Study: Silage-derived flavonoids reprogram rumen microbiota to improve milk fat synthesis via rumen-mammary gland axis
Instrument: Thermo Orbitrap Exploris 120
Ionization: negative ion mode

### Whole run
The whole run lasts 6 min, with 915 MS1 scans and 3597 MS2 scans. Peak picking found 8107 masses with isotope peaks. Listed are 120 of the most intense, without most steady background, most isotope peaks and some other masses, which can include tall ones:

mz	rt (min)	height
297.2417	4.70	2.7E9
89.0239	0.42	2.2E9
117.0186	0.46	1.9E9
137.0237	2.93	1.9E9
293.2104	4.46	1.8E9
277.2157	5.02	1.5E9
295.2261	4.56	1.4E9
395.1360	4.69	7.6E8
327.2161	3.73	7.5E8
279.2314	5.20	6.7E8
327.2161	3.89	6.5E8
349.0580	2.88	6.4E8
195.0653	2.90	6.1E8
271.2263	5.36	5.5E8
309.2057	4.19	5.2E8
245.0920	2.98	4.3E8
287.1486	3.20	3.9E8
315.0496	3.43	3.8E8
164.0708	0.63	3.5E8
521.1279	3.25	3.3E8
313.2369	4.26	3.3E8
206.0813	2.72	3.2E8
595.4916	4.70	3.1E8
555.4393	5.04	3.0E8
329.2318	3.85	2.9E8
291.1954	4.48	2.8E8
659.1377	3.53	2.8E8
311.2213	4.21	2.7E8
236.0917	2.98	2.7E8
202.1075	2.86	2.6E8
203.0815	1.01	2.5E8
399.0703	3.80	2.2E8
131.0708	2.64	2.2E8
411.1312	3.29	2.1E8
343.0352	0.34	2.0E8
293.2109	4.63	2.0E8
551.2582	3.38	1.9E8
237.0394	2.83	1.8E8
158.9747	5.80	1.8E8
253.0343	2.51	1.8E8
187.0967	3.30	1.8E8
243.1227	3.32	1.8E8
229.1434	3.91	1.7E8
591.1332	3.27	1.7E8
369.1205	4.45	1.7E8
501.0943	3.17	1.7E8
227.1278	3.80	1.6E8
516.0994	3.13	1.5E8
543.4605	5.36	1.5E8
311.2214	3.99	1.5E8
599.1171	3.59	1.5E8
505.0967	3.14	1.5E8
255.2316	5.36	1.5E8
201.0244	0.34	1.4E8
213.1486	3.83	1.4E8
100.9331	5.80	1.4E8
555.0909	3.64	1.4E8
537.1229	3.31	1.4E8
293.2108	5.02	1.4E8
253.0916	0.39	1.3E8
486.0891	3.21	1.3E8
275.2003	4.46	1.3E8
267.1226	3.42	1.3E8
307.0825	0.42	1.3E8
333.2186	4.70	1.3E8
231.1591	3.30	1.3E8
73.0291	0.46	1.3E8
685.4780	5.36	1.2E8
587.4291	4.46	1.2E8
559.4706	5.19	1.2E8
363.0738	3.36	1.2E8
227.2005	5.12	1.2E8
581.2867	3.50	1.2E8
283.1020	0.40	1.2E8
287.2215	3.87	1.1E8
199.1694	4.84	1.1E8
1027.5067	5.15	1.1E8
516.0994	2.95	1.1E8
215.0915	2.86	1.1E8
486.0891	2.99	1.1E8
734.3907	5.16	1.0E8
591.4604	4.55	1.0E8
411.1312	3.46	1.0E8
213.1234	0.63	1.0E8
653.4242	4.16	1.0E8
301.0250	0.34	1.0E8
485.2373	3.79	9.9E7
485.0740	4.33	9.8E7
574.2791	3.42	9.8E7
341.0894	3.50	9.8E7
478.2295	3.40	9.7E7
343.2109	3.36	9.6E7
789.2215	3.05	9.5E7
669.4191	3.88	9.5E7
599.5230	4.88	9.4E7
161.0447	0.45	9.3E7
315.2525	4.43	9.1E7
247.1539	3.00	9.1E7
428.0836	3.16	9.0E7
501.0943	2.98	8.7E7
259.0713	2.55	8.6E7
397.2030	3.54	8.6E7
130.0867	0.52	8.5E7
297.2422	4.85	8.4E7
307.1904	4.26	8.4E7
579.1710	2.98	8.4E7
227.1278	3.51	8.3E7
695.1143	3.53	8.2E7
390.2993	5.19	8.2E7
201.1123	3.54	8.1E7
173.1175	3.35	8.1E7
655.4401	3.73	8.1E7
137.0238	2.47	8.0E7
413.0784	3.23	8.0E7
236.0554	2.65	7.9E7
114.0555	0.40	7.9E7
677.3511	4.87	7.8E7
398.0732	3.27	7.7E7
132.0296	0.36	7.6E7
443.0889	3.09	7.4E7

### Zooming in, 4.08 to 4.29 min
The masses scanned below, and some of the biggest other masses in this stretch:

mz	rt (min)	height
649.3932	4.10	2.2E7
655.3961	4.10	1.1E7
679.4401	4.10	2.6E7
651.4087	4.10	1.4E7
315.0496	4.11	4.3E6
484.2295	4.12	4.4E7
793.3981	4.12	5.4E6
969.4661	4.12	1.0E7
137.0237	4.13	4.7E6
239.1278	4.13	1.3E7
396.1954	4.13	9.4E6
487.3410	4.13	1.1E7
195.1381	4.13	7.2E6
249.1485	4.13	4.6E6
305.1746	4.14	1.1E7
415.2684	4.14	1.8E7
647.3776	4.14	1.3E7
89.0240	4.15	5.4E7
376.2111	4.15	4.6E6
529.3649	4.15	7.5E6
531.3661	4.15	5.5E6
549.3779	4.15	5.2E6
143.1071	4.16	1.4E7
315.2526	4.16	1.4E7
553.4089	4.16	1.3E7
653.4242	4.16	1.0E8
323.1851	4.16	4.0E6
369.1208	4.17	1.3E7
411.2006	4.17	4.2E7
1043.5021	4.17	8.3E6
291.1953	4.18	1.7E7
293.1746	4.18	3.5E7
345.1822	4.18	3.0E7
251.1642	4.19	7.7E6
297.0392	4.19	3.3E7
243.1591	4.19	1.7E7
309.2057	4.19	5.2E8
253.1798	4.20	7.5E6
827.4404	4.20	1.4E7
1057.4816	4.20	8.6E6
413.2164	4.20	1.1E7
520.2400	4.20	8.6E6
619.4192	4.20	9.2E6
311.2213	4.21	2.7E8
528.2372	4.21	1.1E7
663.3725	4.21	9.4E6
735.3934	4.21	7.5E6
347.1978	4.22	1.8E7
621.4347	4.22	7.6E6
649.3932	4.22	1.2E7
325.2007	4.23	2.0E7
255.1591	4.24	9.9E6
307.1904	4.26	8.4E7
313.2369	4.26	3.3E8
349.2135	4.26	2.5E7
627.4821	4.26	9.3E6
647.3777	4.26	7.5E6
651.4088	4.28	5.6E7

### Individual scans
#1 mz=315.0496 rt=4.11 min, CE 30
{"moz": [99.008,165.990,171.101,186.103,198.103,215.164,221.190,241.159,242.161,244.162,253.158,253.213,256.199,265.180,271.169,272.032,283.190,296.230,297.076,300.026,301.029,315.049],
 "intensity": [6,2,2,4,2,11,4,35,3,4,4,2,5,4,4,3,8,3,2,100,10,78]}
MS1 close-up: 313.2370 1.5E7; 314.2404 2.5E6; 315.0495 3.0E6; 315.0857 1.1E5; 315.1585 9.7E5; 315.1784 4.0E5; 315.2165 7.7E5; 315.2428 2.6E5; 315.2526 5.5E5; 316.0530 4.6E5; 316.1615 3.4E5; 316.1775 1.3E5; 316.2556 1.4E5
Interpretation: Composition C16H11O7-; not identified further. (p = 0.96).
Annotated peaks: 99.008 = C4H3O3- | 300.026 = C15H8O7-• | 315.049 = precursor

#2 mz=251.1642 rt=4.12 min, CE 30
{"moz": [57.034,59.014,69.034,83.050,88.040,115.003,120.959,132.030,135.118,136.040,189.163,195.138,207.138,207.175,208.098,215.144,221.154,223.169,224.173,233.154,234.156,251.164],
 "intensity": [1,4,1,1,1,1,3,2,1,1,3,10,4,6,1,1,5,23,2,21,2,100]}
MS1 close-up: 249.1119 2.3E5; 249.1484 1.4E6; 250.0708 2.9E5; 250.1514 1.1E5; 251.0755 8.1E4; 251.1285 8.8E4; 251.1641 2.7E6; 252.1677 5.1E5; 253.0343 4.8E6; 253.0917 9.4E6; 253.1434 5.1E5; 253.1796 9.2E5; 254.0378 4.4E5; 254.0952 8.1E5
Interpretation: Composition C15H23O3-; not identified further. (p = 1.00).
Annotated peaks: 57.034 = C3H5O- | 59.014 = C2H3O2- | 69.034 = C4H5O- | 135.118 = C10H15- | 189.163 = C14H21- | 195.138 = C12H19O2- | 207.138 = C13H19O2- | 207.175 = C14H23O- | 221.154 = C14H21O2- | 223.169 = C14H23O2- | 233.154 = C15H21O2- | 251.164 = precursor

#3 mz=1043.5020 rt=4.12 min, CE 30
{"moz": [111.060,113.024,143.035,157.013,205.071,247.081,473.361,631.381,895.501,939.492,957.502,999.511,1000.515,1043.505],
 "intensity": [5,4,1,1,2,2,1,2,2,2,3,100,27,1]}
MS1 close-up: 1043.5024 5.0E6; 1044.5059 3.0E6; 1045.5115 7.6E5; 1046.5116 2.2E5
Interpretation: C51H79O22-; most likely C51H80O22 as [M-H]-. No structure assigned. (p = 0.99).
Annotated peaks: 999.511 = C50H79O20- | 1043.505 = precursor

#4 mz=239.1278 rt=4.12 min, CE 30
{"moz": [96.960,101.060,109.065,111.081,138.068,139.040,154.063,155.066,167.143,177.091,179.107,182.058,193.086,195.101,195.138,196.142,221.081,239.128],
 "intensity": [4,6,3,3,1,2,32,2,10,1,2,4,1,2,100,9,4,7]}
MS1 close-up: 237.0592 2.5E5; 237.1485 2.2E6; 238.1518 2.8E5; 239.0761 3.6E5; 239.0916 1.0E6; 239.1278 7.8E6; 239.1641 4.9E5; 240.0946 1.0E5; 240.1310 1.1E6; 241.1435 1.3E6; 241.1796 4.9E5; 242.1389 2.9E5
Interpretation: C13H19O4-; most likely C13H20O4 as [M-H]-. No structure assigned. (p = 0.99).
Annotated peaks: 101.060 = C5H9O2- | 154.063 = C8H10O3-• | 167.143 = C11H19O- | 195.138 = C12H19O2- | 239.128 = precursor
Candidates for C13H20O4 [M-H]-, with the chance of each: CC(C)CC(=O)C1=C(O)C(CC(C)C)OC1=O: 0.07 | CC(C)(C)C(=O)C1(O)OC(=O)C=C1C(C)(C)C (in silico): 0.07 | something else: 0.86

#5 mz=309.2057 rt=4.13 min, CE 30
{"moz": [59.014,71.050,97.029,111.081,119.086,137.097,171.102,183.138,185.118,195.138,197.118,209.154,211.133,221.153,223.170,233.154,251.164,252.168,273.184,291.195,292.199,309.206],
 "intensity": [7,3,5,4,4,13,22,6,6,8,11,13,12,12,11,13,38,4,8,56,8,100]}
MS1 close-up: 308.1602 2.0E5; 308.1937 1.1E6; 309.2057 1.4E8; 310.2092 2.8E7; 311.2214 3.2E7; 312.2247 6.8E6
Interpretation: Composition C18H29O4-; not identified further. (p = 1.00).
Annotated peaks: 59.014 = C2H3O2- | 71.050 = C4H7O- | 97.029 = C5H5O2- | 111.081 = C7H11O- | 119.086 = C9H11- | 137.097 = C9H13O- | 171.102 = C9H15O3- | 183.138 = C11H19O2- | 185.118 = C10H17O3- | 195.138 = C12H19O2- | 197.118 = C11H17O3- | 209.154 = C13H21O2- | 211.133 = C12H19O3- | 221.153 = C14H21O2- | 223.170 = C14H23O2- | 233.154 = C15H21O2- | 251.164 = C15H23O3- | 273.184 = C18H25O2- | 291.195 = C18H27O3- | 309.206 = precursor

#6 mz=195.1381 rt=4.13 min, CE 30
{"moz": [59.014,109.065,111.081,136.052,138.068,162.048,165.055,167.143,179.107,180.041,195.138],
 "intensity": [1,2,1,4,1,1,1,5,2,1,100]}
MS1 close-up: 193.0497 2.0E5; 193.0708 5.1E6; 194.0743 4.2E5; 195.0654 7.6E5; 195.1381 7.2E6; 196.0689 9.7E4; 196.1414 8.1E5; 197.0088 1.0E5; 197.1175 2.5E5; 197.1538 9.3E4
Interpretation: Comes out with scan 4, which has this ion among its fragments, so it may be a piece broken off in the ion source. Without that clue: Composition C12H19O2-; not identified further. May be an in-source fragment. (p = 0.99).
Annotated peaks: 59.014 = C2H3O2- | 109.065 = C7H9O- | 111.081 = C7H11O- | 138.068 = C8H10O2-• | 167.143 = C11H19O- | 179.107 = C11H15O2- | 195.138 = precursor

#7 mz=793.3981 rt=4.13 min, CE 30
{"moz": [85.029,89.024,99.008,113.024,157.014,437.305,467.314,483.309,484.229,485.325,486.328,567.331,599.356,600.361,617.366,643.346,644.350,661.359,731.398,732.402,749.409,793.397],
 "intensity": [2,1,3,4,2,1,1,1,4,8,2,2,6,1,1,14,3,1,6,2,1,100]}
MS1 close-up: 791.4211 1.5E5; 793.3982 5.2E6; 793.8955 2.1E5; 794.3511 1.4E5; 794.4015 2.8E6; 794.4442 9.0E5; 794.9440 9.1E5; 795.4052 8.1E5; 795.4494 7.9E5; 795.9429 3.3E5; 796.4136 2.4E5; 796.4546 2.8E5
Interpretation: C41H61O15-; most likely C41H62O15 as [M-H]-. No structure assigned. (p = 0.99).
Annotated peaks: 85.029 = C4H5O2- | 89.024 = C3H5O3- | 99.008 = C4H3O3- | 113.024 = C5H5O3- | 157.014 = C6H5O5- | 437.305 = C29H41O3- | 467.314 = C30H43O4- | 483.309 = C30H43O5- | 484.229 = C24H36O10-• | 485.325 = C30H45O5- | 567.331 = C34H47O7- | 599.356 = C35H51O8- | 617.366 = C35H53O9- | 643.346 = C36H51O10- | 731.398 = C40H59O12- | 749.409 = C40H61O13- | 793.397 = precursor

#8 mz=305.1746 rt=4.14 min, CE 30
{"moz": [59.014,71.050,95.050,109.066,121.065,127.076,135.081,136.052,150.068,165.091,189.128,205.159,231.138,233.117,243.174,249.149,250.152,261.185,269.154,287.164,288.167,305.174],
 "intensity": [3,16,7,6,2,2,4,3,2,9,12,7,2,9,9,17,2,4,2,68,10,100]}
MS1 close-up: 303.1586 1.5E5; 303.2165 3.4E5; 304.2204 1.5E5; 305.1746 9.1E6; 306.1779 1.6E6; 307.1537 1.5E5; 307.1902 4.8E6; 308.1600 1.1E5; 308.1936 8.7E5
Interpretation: Composition C18H25O4-; not identified further. (p = 1.00).
Annotated peaks: 71.050 = C4H7O- | 95.050 = C6H7O- | 109.066 = C7H9O- | 135.081 = C9H11O- | 165.091 = C10H13O2- | 189.128 = C13H17O- | 205.159 = C14H21O- | 233.117 = C14H17O3- | 243.174 = C17H23O- | 249.149 = C15H21O3- | 261.185 = C17H25O2- | 287.164 = C18H23O3- | 305.174 = precursor

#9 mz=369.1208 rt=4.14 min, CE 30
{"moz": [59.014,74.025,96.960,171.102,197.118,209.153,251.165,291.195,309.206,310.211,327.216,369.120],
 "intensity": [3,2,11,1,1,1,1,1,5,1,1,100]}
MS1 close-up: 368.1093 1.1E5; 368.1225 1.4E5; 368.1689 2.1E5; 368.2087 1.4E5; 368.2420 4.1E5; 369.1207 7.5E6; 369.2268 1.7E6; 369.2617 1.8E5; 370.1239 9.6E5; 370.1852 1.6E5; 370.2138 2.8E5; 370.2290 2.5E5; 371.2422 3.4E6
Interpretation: C14H25O9S-; most likely C14H26O9S as [M-H]-. No structure assigned. (p = 0.97).
Annotated peaks: 59.014 = C2H3O2- | 96.960 = HO4S- | 171.102 = C9H15O3- | 197.118 = C11H17O3- | 209.153 = C13H21O2- | 369.120 = precursor
Candidates for C14H26O9S [M-H]-, with the chance of each: C=CC(CCCCC)OC1OC(CO)C(O)C(OS(=O)(=O)O)C1O (in silico): 0.09 | C=CC(CCCCC)OC1OC(COS(=O)(=O)O)C(O)C(O)C1O: 0.06 | C=CCCCCCCOC1OC(COS(=O)(=O)O)C(O)C(O)C1O: 0.04 | C=CC(CCCCC)OC1OC(CO)C(O)C(O)C1OS(=O)(=O)O (in silico): 0.03 | something else: 0.78

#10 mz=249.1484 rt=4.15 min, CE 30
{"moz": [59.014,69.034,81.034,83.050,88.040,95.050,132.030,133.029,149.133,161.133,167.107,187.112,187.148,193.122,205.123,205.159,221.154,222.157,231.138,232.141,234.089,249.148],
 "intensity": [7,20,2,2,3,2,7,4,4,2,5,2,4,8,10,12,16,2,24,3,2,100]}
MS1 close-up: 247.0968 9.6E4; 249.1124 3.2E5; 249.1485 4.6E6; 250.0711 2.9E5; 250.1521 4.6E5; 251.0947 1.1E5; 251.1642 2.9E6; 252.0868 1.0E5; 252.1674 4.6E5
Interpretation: Comes out with scan 8, whose fragments include this mass, so it may be a piece broken off in the ion source. Without that clue: Composition C15H21O3-; not identified further. (p = 1.00). Likely class: Fatty Acyls.
Annotated peaks: 59.014 = C2H3O2- | 69.034 = C4H5O- | 81.034 = C5H5O- | 83.050 = C5H7O- | 95.050 = C6H7O- | 133.029 = C8H5O2- | 149.133 = C11H17- | 161.133 = C12H17- | 167.107 = C10H15O2- | 187.112 = C13H15O- | 187.148 = C14H19- | 193.122 = C12H17O2- | 205.123 = C13H17O2- | 205.159 = C14H21O- | 221.154 = C14H21O2- | 231.138 = C15H19O2- | 249.148 = precursor

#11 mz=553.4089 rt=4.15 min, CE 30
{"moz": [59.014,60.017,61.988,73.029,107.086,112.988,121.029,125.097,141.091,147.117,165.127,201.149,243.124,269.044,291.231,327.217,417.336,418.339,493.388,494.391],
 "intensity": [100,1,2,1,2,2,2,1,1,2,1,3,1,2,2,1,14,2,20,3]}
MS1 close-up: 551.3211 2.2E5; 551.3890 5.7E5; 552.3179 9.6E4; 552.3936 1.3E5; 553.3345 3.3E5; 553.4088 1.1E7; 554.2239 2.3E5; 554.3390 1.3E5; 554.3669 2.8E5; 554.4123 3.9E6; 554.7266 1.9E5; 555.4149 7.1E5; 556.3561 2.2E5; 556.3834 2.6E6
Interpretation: Tentative composition C32H57O7-. (p = 0.66).
Annotated peaks: 59.014 = C2H3O2- | 417.336 = C27H45O3- | 493.388 = C30H53O5-

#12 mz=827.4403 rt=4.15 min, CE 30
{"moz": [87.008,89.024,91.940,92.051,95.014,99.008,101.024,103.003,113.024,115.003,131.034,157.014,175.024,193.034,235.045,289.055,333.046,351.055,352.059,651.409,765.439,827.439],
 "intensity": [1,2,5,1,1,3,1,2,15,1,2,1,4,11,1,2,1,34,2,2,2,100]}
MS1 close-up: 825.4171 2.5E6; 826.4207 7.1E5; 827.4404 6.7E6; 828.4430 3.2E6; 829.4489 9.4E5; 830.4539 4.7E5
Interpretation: C42H67O16-; most likely C42H68O16 as [M-H]-. No structure assigned. (p = 0.92).
Annotated peaks: 89.024 = C3H5O3- | 99.008 = C4H3O3- | 101.024 = C4H5O3- | 103.003 = C3H3O4- | 113.024 = C5H5O3- | 131.034 = C5H7O4- | 157.014 = C6H5O5- | 175.024 = C6H7O6- | 193.034 = C6H9O7- | 289.055 = C11H13O9- | 351.055 = C12H15O12- | 651.409 = C36H59O10- | 765.439 = C41H65O13- | 827.439 = precursor

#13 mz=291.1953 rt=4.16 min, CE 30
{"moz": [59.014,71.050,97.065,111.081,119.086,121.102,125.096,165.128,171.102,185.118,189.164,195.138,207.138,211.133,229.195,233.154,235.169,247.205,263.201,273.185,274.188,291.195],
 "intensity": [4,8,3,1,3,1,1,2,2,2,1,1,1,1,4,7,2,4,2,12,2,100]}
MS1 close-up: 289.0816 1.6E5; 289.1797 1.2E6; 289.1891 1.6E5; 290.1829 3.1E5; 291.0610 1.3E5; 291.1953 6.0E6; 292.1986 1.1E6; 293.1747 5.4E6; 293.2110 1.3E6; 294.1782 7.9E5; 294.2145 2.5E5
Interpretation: Comes out with scan 5, and the two masses fit one molecule, C18H30O4, as [M-H]- there and [M-H-H2O]- here. The ion is then C18H27O3-.
Annotated peaks: 59.014 = C2H3O2- | 71.050 = C4H7O- | 97.065 = C6H9O- | 111.081 = C7H11O- | 119.086 = C9H11- | 121.102 = C9H13- | 125.096 = C8H13O- | 165.128 = C11H17O- | 171.102 = C9H15O3- | 185.118 = C10H17O3- | 189.164 = C14H21- | 195.138 = C12H19O2- | 207.138 = C13H19O2- | 211.133 = C12H19O3- | 229.195 = C17H25- | 233.154 = C15H21O2- | 235.169 = C15H23O2- | 247.205 = C17H27O- | 263.201 = C17H27O2- | 273.185 = C18H25O2- | 291.195 = precursor

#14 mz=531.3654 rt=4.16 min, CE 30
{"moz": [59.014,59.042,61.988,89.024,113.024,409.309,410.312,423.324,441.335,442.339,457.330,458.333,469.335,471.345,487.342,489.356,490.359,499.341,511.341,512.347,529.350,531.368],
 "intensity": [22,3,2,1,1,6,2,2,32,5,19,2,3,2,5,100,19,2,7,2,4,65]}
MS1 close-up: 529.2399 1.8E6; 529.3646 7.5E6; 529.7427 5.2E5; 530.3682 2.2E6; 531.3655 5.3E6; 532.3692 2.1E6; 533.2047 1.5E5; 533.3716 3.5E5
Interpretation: Composition C32H51O6-; not identified further. (p = 0.99).
Annotated peaks: 59.014 = C2H3O2- | 409.309 = C28H41O2- | 441.335 = C29H45O3- | 457.330 = C29H45O4- | 487.342 = C30H47O5- | 489.356 = C30H49O5- | 531.368 = precursor

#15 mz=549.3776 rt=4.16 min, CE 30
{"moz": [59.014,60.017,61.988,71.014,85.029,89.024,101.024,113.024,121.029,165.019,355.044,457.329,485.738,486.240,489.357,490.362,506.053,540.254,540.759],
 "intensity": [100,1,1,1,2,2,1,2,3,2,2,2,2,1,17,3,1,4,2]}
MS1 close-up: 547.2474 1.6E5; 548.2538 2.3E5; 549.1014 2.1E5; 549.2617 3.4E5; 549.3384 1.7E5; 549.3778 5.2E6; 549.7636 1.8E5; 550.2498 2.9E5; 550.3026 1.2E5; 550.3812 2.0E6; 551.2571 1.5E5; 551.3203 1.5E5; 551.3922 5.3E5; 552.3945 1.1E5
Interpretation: Tentative composition C32H53O7-. Another ion of the same compound would help confirm this. (p = 0.75).
Annotated peaks: 59.014 = C2H3O2- | 489.357 = C30H49O5-

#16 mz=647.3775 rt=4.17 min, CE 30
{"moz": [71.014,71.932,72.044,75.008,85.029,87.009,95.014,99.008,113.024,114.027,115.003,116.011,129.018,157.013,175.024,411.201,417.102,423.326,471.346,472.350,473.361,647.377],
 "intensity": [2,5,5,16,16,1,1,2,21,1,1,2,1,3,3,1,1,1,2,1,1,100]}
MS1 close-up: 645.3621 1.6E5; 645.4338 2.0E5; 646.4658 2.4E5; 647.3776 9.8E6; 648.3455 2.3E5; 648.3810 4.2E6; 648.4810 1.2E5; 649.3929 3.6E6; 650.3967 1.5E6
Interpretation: [M-H]- of C36H56O10. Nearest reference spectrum Olean-12-en-28-oic acid, 3-(beta-D-glucopyranuronosyloxy)-23-hydroxy-, (3beta,5xi,9xi,18xi)-, C1(O)C(C(=O)O)OC(OC2CCC3(C)C(CCC4(C)C3CC=C3C5CC(C)(C)CCC5(C(=O)O)CCC34C)C2(C)CO)C(O)C1O; the fit is partial, so an isomer is as likely. Belongs to Lipids and lipid-like molecules / Prenol lipids.
Annotated peaks: 71.014 = C3H3O2- | 75.008 = C2H3O3- | 85.029 = C4H5O2- | 87.009 = C3H3O3- | 95.014 = C5H3O2- | 99.008 = C4H3O3- | 113.024 = C5H5O3- | 115.003 = C4H3O4- | 129.018 = C5H5O4- | 157.013 = C6H5O5- | 175.024 = C6H7O6- | 423.326 = C29H43O2- | 471.346 = C30H47O4- | 647.377 = precursor

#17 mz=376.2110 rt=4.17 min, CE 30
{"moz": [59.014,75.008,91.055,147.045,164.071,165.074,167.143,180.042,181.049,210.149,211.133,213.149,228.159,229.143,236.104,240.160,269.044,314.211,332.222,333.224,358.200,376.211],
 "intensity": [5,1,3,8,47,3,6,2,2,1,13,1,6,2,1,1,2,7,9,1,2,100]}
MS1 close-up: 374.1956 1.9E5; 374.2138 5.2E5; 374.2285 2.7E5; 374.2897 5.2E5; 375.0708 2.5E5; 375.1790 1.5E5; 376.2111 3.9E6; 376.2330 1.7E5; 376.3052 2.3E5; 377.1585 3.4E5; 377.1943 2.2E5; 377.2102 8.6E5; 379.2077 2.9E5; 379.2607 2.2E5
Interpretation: Composition C21H30NO5-; not identified further. (p = 1.00).
Annotated peaks: 59.014 = C2H3O2- | 91.055 = C7H7- | 147.045 = C9H7O2- | 164.071 = C9H10NO2- | 167.143 = C11H19O- | 181.049 = C9H9O4- | 211.133 = C12H19O3- | 228.159 = C12H22NO3- | 314.211 = C20H28NO2- | 332.222 = C20H30NO3- | 376.211 = precursor

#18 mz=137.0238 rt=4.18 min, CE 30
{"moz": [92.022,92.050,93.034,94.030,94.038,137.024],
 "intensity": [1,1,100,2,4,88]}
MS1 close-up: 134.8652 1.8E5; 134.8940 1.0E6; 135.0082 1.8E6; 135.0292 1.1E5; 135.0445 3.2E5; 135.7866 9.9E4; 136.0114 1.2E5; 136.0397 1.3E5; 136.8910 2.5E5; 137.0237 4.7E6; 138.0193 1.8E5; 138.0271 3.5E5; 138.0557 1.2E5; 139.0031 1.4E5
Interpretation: Composition C7H5O3-; not identified further. (p = 1.00).
Annotated peaks: 93.034 = C6H5O- | 137.024 = precursor

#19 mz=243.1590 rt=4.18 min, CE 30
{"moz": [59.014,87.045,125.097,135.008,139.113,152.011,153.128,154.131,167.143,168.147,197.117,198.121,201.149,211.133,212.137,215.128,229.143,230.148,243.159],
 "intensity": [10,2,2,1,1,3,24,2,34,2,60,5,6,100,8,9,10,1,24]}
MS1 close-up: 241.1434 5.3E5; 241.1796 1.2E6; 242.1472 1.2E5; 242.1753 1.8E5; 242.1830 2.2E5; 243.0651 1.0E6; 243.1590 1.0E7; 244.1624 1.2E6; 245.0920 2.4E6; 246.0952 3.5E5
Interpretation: Composition C13H23O4-; not identified further. (p = 1.00).
Annotated peaks: 59.014 = C2H3O2- | 153.128 = C10H17O- | 167.143 = C11H19O- | 197.117 = C11H17O3- | 201.149 = C11H21O3- | 211.133 = C12H19O3- | 215.128 = C11H19O4- | 229.143 = C12H21O4- | 243.159 = precursor

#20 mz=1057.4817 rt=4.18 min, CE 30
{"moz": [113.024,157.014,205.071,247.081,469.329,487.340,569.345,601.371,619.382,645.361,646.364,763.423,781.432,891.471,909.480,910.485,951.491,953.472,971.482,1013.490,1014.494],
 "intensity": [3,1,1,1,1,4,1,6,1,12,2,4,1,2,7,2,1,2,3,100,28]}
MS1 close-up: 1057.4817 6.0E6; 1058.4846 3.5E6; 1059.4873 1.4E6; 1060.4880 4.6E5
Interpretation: Composition C51H77O23-; not identified further. (p = 0.98).
Annotated peaks: 601.371 = C35H53O8- | 645.361 = C36H53O10- | 763.423 = C41H63O13- | 909.480 = C47H73O17- | 1013.490 = C50H77O21-

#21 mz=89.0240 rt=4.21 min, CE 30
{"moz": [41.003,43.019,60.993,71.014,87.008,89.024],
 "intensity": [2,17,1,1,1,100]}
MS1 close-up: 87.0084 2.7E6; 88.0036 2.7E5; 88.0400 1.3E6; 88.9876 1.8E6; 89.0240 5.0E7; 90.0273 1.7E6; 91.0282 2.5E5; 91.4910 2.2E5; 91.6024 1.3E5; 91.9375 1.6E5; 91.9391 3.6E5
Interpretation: Composition C3H5O3-; not identified further. (p = 1.00).
Annotated peaks: 41.003 = C2HO- | 43.019 = C2H3O- | 60.993 = CHO3- | 71.014 = C3H3O2- | 89.024 = precursor

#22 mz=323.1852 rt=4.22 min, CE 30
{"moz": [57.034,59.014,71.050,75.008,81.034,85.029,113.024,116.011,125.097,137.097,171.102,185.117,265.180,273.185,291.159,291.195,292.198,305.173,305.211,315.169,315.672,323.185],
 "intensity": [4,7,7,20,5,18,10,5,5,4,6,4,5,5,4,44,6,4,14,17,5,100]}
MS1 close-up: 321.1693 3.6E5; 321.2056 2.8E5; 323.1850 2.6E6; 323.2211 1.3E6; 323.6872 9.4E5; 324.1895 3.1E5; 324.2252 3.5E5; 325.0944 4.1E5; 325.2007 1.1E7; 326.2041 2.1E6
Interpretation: Composition C18H27O5-; not identified further. A better scan would help confirm this.

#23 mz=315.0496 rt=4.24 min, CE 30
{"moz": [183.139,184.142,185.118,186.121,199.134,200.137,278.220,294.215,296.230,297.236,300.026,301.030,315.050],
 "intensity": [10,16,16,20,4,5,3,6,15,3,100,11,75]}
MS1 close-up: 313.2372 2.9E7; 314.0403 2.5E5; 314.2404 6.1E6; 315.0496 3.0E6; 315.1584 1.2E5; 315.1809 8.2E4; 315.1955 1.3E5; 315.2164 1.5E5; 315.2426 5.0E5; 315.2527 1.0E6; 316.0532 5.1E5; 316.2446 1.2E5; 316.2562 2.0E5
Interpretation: Composition C16H11O7-; not identified further. (p = 0.96).
Annotated peaks: 300.026 = C15H8O7-• | 315.050 = precursor

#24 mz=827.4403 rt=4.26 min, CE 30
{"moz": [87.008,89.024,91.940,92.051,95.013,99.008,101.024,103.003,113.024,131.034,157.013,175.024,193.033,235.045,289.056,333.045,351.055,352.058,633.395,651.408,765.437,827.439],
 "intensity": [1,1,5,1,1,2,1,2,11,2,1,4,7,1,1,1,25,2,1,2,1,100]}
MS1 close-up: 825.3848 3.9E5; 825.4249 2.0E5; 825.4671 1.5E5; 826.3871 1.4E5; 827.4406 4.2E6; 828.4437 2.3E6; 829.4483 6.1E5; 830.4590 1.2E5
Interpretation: C42H67O16-; most likely C42H68O16 as [M-H]-. No structure assigned. (p = 0.92).
Annotated peaks: 99.008 = C4H3O3- | 101.024 = C4H5O3- | 103.003 = C3H3O4- | 113.024 = C5H5O3- | 131.034 = C5H7O4- | 175.024 = C6H7O6- | 289.056 = C11H13O9- | 351.055 = C12H15O12- | 651.408 = C36H59O10- | 827.439 = precursor

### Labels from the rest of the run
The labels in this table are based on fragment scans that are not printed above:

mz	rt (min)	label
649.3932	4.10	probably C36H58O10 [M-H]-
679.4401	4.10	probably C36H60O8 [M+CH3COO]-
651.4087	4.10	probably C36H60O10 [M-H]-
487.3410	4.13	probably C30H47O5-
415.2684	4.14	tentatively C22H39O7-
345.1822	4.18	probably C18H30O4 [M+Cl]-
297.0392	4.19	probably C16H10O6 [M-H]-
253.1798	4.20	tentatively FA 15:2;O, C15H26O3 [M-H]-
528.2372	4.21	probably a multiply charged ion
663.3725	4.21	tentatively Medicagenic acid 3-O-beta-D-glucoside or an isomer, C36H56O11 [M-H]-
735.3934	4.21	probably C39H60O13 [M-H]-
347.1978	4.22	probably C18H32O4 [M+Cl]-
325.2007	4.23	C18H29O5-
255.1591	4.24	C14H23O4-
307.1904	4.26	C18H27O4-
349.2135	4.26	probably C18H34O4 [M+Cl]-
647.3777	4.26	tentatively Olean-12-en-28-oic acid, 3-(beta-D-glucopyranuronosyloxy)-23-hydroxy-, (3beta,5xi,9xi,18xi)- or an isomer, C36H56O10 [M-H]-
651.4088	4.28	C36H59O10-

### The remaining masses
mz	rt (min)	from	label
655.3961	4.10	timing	probably [M+Cl]- of the molecule that gives 679.4401 (C36H60O8)
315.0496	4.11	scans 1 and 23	C16H11O7-
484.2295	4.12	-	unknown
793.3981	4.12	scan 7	probably C41H62O15 [M-H]-
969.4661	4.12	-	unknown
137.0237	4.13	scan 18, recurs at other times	C7H5O3- (perhaps background, or a peak's tail)
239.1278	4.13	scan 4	probably C13H20O4 [M-H]-
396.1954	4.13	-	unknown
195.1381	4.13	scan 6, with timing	C12H19O2-, probably an in-source fragment of the molecule that gives 239.1278 (C13H20O4)
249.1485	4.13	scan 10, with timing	C15H21O3-, probably an in-source fragment of the molecule that gives 305.1746 (C18H25O4-)
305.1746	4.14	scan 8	C18H25O4-
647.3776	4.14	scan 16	tentatively Olean-12-en-28-oic acid, 3-(beta-D-glucopyranuronosyloxy)-23-hydroxy-, (3beta,5xi,9xi,18xi)- or an isomer, C36H56O10 [M-H]-
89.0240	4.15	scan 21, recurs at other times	C3H5O3- (perhaps background, or a peak's tail)
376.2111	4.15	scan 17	C21H30NO5-
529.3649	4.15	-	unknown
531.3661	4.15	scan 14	C32H51O6-
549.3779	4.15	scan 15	tentatively C32H53O7-
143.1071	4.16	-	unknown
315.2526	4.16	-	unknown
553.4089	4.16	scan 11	tentatively C32H57O7-
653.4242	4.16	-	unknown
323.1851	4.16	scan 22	probably C18H27O5-
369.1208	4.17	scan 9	probably C14H26O9S [M-H]-
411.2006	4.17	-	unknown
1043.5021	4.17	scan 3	probably C51H80O22 [M-H]-
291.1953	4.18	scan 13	C18H27O3-
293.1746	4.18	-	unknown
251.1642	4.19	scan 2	C15H23O3-
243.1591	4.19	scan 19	C13H23O4-
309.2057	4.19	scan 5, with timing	probably [M-H]- of the molecule that gives 345.1822 (C18H30O4)
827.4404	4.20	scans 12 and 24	probably C42H68O16 [M-H]-
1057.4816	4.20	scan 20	C51H77O23-
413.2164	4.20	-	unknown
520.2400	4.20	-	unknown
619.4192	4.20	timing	probably [2M-H]- of the molecule that gives 345.1822 (C18H30O4)
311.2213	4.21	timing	probably [M-H]- of the molecule that gives 347.1978 (C18H32O4)
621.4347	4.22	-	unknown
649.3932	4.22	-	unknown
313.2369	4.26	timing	probably [M-H]- of the molecule that gives 349.2135 (C18H34O4)
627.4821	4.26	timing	probably [2M-H]- of the molecule that gives 349.2135 (C18H34O4)

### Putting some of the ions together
- At 4.10 min, 2 masses probably come from one molecule, C36H60O8: 679.4401 [M+CH3COO]- and 655.3961 [M+Cl]-.
- At 4.13 min, 2 masses probably come from one molecule, C13H20O4: 239.1278 [M-H]- and 195.1381 fragment.
- At 4.18 min, 3 masses probably come from one molecule, C18H30O4: 345.1822 [M+Cl]-, 309.2057 [M-H]- and 619.4192 [2M-H]-.
- At 4.22 min, 2 masses probably come from one molecule, C18H32O4: 347.1978 [M+Cl]- and 311.2213 [M-H]-.
- At 4.26 min, 3 masses probably come from one molecule, C18H34O4: 349.2135 [M+Cl]-, 313.2369 [M-H]- and 627.4821 [2M-H]-.